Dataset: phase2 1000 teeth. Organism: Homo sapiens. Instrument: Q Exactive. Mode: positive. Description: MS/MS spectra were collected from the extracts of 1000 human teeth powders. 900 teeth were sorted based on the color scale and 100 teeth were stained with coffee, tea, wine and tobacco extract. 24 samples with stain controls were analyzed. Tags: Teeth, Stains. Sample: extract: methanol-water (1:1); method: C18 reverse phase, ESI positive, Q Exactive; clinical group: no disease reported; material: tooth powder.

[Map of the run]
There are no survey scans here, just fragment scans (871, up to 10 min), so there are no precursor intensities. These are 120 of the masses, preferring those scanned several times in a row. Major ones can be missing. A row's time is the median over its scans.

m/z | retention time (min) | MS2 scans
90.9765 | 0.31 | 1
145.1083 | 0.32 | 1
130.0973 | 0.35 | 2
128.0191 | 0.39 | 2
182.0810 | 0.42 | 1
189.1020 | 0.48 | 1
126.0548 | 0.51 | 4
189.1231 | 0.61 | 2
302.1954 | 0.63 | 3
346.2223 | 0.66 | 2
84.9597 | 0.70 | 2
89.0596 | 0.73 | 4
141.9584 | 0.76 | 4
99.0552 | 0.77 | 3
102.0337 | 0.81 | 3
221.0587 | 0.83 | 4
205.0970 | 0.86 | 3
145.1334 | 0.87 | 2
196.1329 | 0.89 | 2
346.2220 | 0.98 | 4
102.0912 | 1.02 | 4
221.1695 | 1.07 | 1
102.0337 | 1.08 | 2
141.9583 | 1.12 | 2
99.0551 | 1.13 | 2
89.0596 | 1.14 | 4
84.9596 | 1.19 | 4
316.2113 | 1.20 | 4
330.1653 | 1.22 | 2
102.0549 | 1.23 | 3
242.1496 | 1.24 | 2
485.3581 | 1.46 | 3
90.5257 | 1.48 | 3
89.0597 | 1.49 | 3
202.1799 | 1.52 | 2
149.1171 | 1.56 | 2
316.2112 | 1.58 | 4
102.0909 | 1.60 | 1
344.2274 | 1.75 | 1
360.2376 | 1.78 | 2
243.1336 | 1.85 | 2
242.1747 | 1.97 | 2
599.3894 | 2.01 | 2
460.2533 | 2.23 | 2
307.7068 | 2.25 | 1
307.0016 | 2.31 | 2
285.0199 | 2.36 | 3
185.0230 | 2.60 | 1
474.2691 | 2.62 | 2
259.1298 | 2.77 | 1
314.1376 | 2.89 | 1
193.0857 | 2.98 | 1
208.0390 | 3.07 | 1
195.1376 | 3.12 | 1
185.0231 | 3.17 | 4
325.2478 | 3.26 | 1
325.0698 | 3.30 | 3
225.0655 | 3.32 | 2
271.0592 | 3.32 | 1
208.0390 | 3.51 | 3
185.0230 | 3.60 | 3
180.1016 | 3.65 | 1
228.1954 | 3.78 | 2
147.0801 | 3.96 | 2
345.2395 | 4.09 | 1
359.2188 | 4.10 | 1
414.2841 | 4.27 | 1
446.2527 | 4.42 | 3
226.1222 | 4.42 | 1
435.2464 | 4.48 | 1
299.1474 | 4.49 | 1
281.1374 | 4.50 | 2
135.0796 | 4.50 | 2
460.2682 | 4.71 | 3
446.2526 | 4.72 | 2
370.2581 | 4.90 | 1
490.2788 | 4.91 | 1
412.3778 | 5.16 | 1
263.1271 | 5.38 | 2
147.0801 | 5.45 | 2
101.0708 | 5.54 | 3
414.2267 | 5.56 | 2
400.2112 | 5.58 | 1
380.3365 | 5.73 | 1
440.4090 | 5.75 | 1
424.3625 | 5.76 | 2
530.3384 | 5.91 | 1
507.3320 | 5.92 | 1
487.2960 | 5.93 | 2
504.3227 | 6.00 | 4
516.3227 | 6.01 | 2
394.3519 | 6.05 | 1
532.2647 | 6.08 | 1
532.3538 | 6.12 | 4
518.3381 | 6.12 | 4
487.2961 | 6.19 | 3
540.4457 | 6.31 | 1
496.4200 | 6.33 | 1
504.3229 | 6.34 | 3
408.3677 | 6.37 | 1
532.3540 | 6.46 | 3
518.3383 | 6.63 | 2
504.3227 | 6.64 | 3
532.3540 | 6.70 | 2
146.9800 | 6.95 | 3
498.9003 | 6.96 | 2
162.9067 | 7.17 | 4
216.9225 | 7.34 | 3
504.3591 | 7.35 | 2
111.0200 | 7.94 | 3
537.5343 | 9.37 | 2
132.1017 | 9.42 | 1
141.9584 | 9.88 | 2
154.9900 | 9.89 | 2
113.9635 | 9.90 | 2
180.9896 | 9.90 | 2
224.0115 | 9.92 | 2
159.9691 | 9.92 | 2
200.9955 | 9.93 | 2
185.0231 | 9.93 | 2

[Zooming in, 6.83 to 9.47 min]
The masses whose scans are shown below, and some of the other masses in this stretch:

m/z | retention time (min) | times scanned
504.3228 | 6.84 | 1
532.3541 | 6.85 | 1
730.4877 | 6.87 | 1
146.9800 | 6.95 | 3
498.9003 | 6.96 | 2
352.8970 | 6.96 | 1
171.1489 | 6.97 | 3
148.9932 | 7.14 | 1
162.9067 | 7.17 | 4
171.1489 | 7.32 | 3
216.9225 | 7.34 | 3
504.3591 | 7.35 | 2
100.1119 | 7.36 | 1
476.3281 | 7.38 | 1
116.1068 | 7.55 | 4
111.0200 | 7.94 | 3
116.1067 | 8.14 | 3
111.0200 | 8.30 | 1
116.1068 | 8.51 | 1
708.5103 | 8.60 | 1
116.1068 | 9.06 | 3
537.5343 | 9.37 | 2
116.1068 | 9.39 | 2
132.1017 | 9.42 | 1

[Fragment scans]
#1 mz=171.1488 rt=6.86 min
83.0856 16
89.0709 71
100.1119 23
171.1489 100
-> Likely formula C9H18N2O ([M+H]+, ion C9H19N2O+). (p = 0.98).
Ranked candidates for C9H18N2O [M+H]+: 1-Cyclohexyl-3-ethylurea, CCNC(=O)NC1CCCCC1: 0.24; 2-amino-N-cyclohexylpropanamide, CC(N)C(=O)NC1CCCCC1: 0.07; something else: 0.69
Peak assignments: 83.0856: C6H11+ (loss of C3H8N2O); 89.0709: C3H9N2O+ (loss of C6H10); 100.1119: C6H14N+ (loss of C3H5NO); 171.1489: C9H19N2O+ (precursor)

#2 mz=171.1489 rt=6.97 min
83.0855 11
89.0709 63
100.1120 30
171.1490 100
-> Likely formula C9H18N2O ([M+H]+, ion C9H19N2O+). (p = 0.98).
Ranked candidates for C9H18N2O [M+H]+: 1-Cyclohexyl-3-ethylurea, CCNC(=O)NC1CCCCC1: 0.24; 2-amino-N-cyclohexylpropanamide, CC(N)C(=O)NC1CCCCC1: 0.07; something else: 0.69
Peak assignments: 83.0855: C6H11+ (loss of C3H8N2O); 89.0709: C3H9N2O+ (loss of C6H10); 100.1120: C6H14N+ (loss of C3H5NO); 171.1490: C9H19N2O+ (precursor)

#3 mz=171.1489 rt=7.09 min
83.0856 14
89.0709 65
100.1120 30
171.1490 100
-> Likely formula C9H18N2O ([M+H]+, ion C9H19N2O+). (p = 0.98).
Ranked candidates for C9H18N2O [M+H]+: 1-Cyclohexyl-3-ethylurea, CCNC(=O)NC1CCCCC1: 0.24; 2-amino-N-cyclohexylpropanamide, CC(N)C(=O)NC1CCCCC1: 0.07; something else: 0.69
Peak assignments: 83.0856: C6H11+ (loss of C3H8N2O); 89.0709: C3H9N2O+ (loss of C6H10); 100.1120: C6H14N+ (loss of C3H5NO); 171.1490: C9H19N2O+ (precursor)

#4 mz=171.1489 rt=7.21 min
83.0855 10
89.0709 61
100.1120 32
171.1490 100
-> Likely formula C9H18N2O ([M+H]+, ion C9H19N2O+). (p = 0.98).
Ranked candidates for C9H18N2O [M+H]+: 1-Cyclohexyl-3-ethylurea, CCNC(=O)NC1CCCCC1: 0.24; 2-amino-N-cyclohexylpropanamide, CC(N)C(=O)NC1CCCCC1: 0.07; something else: 0.69
Peak assignments: 83.0855: C6H11+ (loss of C3H8N2O); 89.0709: C3H9N2O+ (loss of C6H10); 100.1120: C6H14N+ (loss of C3H5NO); 171.1490: C9H19N2O+ (precursor)

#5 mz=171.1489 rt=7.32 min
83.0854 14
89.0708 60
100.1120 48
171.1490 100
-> Likely formula C9H18N2O ([M+H]+, ion C9H19N2O+). (p = 0.98).
Ranked candidates for C9H18N2O [M+H]+: 1-Cyclohexyl-3-ethylurea, CCNC(=O)NC1CCCCC1: 0.24; 2-amino-N-cyclohexylpropanamide, CC(N)C(=O)NC1CCCCC1: 0.07; something else: 0.69
Peak assignments: 83.0854: C6H11+ (loss of C3H8N2O); 89.0708: C3H9N2O+ (loss of C6H10); 100.1120: C6H14N+ (loss of C3H5NO); 171.1490: C9H19N2O+ (precursor)

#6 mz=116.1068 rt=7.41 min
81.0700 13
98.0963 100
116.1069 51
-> The ion is C6H14NO+. (p = 1.00).
Peak assignments: 81.0700: C6H9+ (loss of H2O + NH3); 98.0963: C6H12N+ (loss of H2O); 116.1069: C6H14NO+ (precursor)

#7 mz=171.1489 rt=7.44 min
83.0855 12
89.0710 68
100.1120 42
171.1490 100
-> Likely formula C9H18N2O ([M+H]+, ion C9H19N2O+). (p = 0.98).
Ranked candidates for C9H18N2O [M+H]+: 1-Cyclohexyl-3-ethylurea, CCNC(=O)NC1CCCCC1: 0.24; 2-amino-N-cyclohexylpropanamide, CC(N)C(=O)NC1CCCCC1: 0.07; something else: 0.69
Peak assignments: 83.0855: C6H11+ (loss of C3H8N2O); 89.0710: C3H9N2O+ (loss of C6H10); 100.1120: C6H14N+ (loss of C3H5NO); 171.1490: C9H19N2O+ (precursor)

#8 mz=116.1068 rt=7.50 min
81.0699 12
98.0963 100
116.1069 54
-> The ion is C6H14NO+. (p = 1.00).
Peak assignments: 81.0699: C6H9+ (loss of H2O + NH3); 98.0963: C6H12N+ (loss of H2O); 116.1069: C6H14NO+ (precursor)

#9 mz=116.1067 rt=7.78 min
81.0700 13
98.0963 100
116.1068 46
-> The ion is C6H14NO+. (p = 1.00).
Peak assignments: 81.0700: C6H9+ (loss of H2O + NH3); 98.0963: C6H12N+ (loss of H2O); 116.1068: C6H14NO+ (precursor)

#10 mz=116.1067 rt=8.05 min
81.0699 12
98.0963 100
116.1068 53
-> The ion is C6H14NO+. (p = 1.00).
Peak assignments: 81.0699: C6H9+ (loss of H2O + NH3); 98.0963: C6H12N+ (loss of H2O); 116.1068: C6H14NO+ (precursor)

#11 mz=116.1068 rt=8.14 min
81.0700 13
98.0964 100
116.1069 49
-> The ion is C6H14NO+. (p = 1.00).
Peak assignments: 81.0700: C6H9+ (loss of H2O + NH3); 98.0964: C6H12N+ (loss of H2O); 116.1069: C6H14NO+ (precursor)

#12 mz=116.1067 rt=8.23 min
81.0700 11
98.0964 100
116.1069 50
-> The ion is C6H14NO+. (p = 1.00).
Peak assignments: 81.0700: C6H9+ (loss of H2O + NH3); 98.0964: C6H12N+ (loss of H2O); 116.1069: C6H14NO+ (precursor)

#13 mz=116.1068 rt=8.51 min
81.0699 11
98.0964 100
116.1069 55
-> The ion is C6H14NO+. (p = 1.00).
Peak assignments: 81.0699: C6H9+ (loss of H2O + NH3); 98.0964: C6H12N+ (loss of H2O); 116.1069: C6H14NO+ (precursor)

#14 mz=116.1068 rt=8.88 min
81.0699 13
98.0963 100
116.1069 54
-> The ion is C6H14NO+. (p = 1.00).
Peak assignments: 81.0699: C6H9+ (loss of H2O + NH3); 98.0963: C6H12N+ (loss of H2O); 116.1069: C6H14NO+ (precursor)

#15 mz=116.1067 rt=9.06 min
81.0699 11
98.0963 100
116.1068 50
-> The ion is C6H14NO+. (p = 1.00).
Peak assignments: 81.0699: C6H9+ (loss of H2O + NH3); 98.0963: C6H12N+ (loss of H2O); 116.1068: C6H14NO+ (precursor)

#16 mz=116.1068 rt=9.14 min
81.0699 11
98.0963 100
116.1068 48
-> The ion is C6H14NO+. (p = 1.00).
Peak assignments: 81.0699: C6H9+ (loss of H2O + NH3); 98.0963: C6H12N+ (loss of H2O); 116.1068: C6H14NO+ (precursor)

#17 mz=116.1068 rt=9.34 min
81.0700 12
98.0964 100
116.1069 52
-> The ion is C6H14NO+. (p = 1.00).
Peak assignments: 81.0700: C6H9+ (loss of H2O + NH3); 98.0964: C6H12N+ (loss of H2O); 116.1069: C6H14NO+ (precursor)

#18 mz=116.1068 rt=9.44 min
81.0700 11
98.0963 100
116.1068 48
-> The ion is C6H14NO+. (p = 1.00).
Peak assignments: 81.0700: C6H9+ (loss of H2O + NH3); 98.0963: C6H12N+ (loss of H2O); 116.1068: C6H14NO+ (precursor)

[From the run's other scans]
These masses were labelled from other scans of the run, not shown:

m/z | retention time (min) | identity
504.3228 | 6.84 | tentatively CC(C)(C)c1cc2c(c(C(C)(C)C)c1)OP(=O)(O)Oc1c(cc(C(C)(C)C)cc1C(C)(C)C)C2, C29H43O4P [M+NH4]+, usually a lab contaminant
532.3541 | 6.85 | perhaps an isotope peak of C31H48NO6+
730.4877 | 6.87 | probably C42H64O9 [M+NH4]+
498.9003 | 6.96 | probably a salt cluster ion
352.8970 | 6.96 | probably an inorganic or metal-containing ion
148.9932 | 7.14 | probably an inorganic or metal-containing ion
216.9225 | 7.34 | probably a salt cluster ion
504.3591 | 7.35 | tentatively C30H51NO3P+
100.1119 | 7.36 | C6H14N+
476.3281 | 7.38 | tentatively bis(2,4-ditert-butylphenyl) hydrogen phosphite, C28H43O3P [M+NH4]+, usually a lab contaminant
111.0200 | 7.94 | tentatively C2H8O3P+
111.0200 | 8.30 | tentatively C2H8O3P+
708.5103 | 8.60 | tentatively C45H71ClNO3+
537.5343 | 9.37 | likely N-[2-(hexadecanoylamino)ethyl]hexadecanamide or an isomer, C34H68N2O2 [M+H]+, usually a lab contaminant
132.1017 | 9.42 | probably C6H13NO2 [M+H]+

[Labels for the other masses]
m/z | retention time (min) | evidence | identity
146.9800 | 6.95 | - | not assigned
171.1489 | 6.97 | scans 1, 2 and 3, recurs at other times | probably C9H18N2O [M+H]+ (perhaps background, or a peak's tail)
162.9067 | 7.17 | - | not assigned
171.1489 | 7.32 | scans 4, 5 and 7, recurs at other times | probably C9H18N2O [M+H]+ (perhaps background, or a peak's tail)
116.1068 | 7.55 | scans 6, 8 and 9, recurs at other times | C6H14NO+ (perhaps background, or a peak's tail)
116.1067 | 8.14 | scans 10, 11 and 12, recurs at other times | C6H14NO+ (perhaps background, or a peak's tail)
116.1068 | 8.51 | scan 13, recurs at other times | C6H14NO+ (perhaps background, or a peak's tail)
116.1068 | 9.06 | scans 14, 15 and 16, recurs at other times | C6H14NO+ (perhaps background, or a peak's tail)
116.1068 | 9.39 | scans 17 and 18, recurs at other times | C6H14NO+ (perhaps background, or a peak's tail)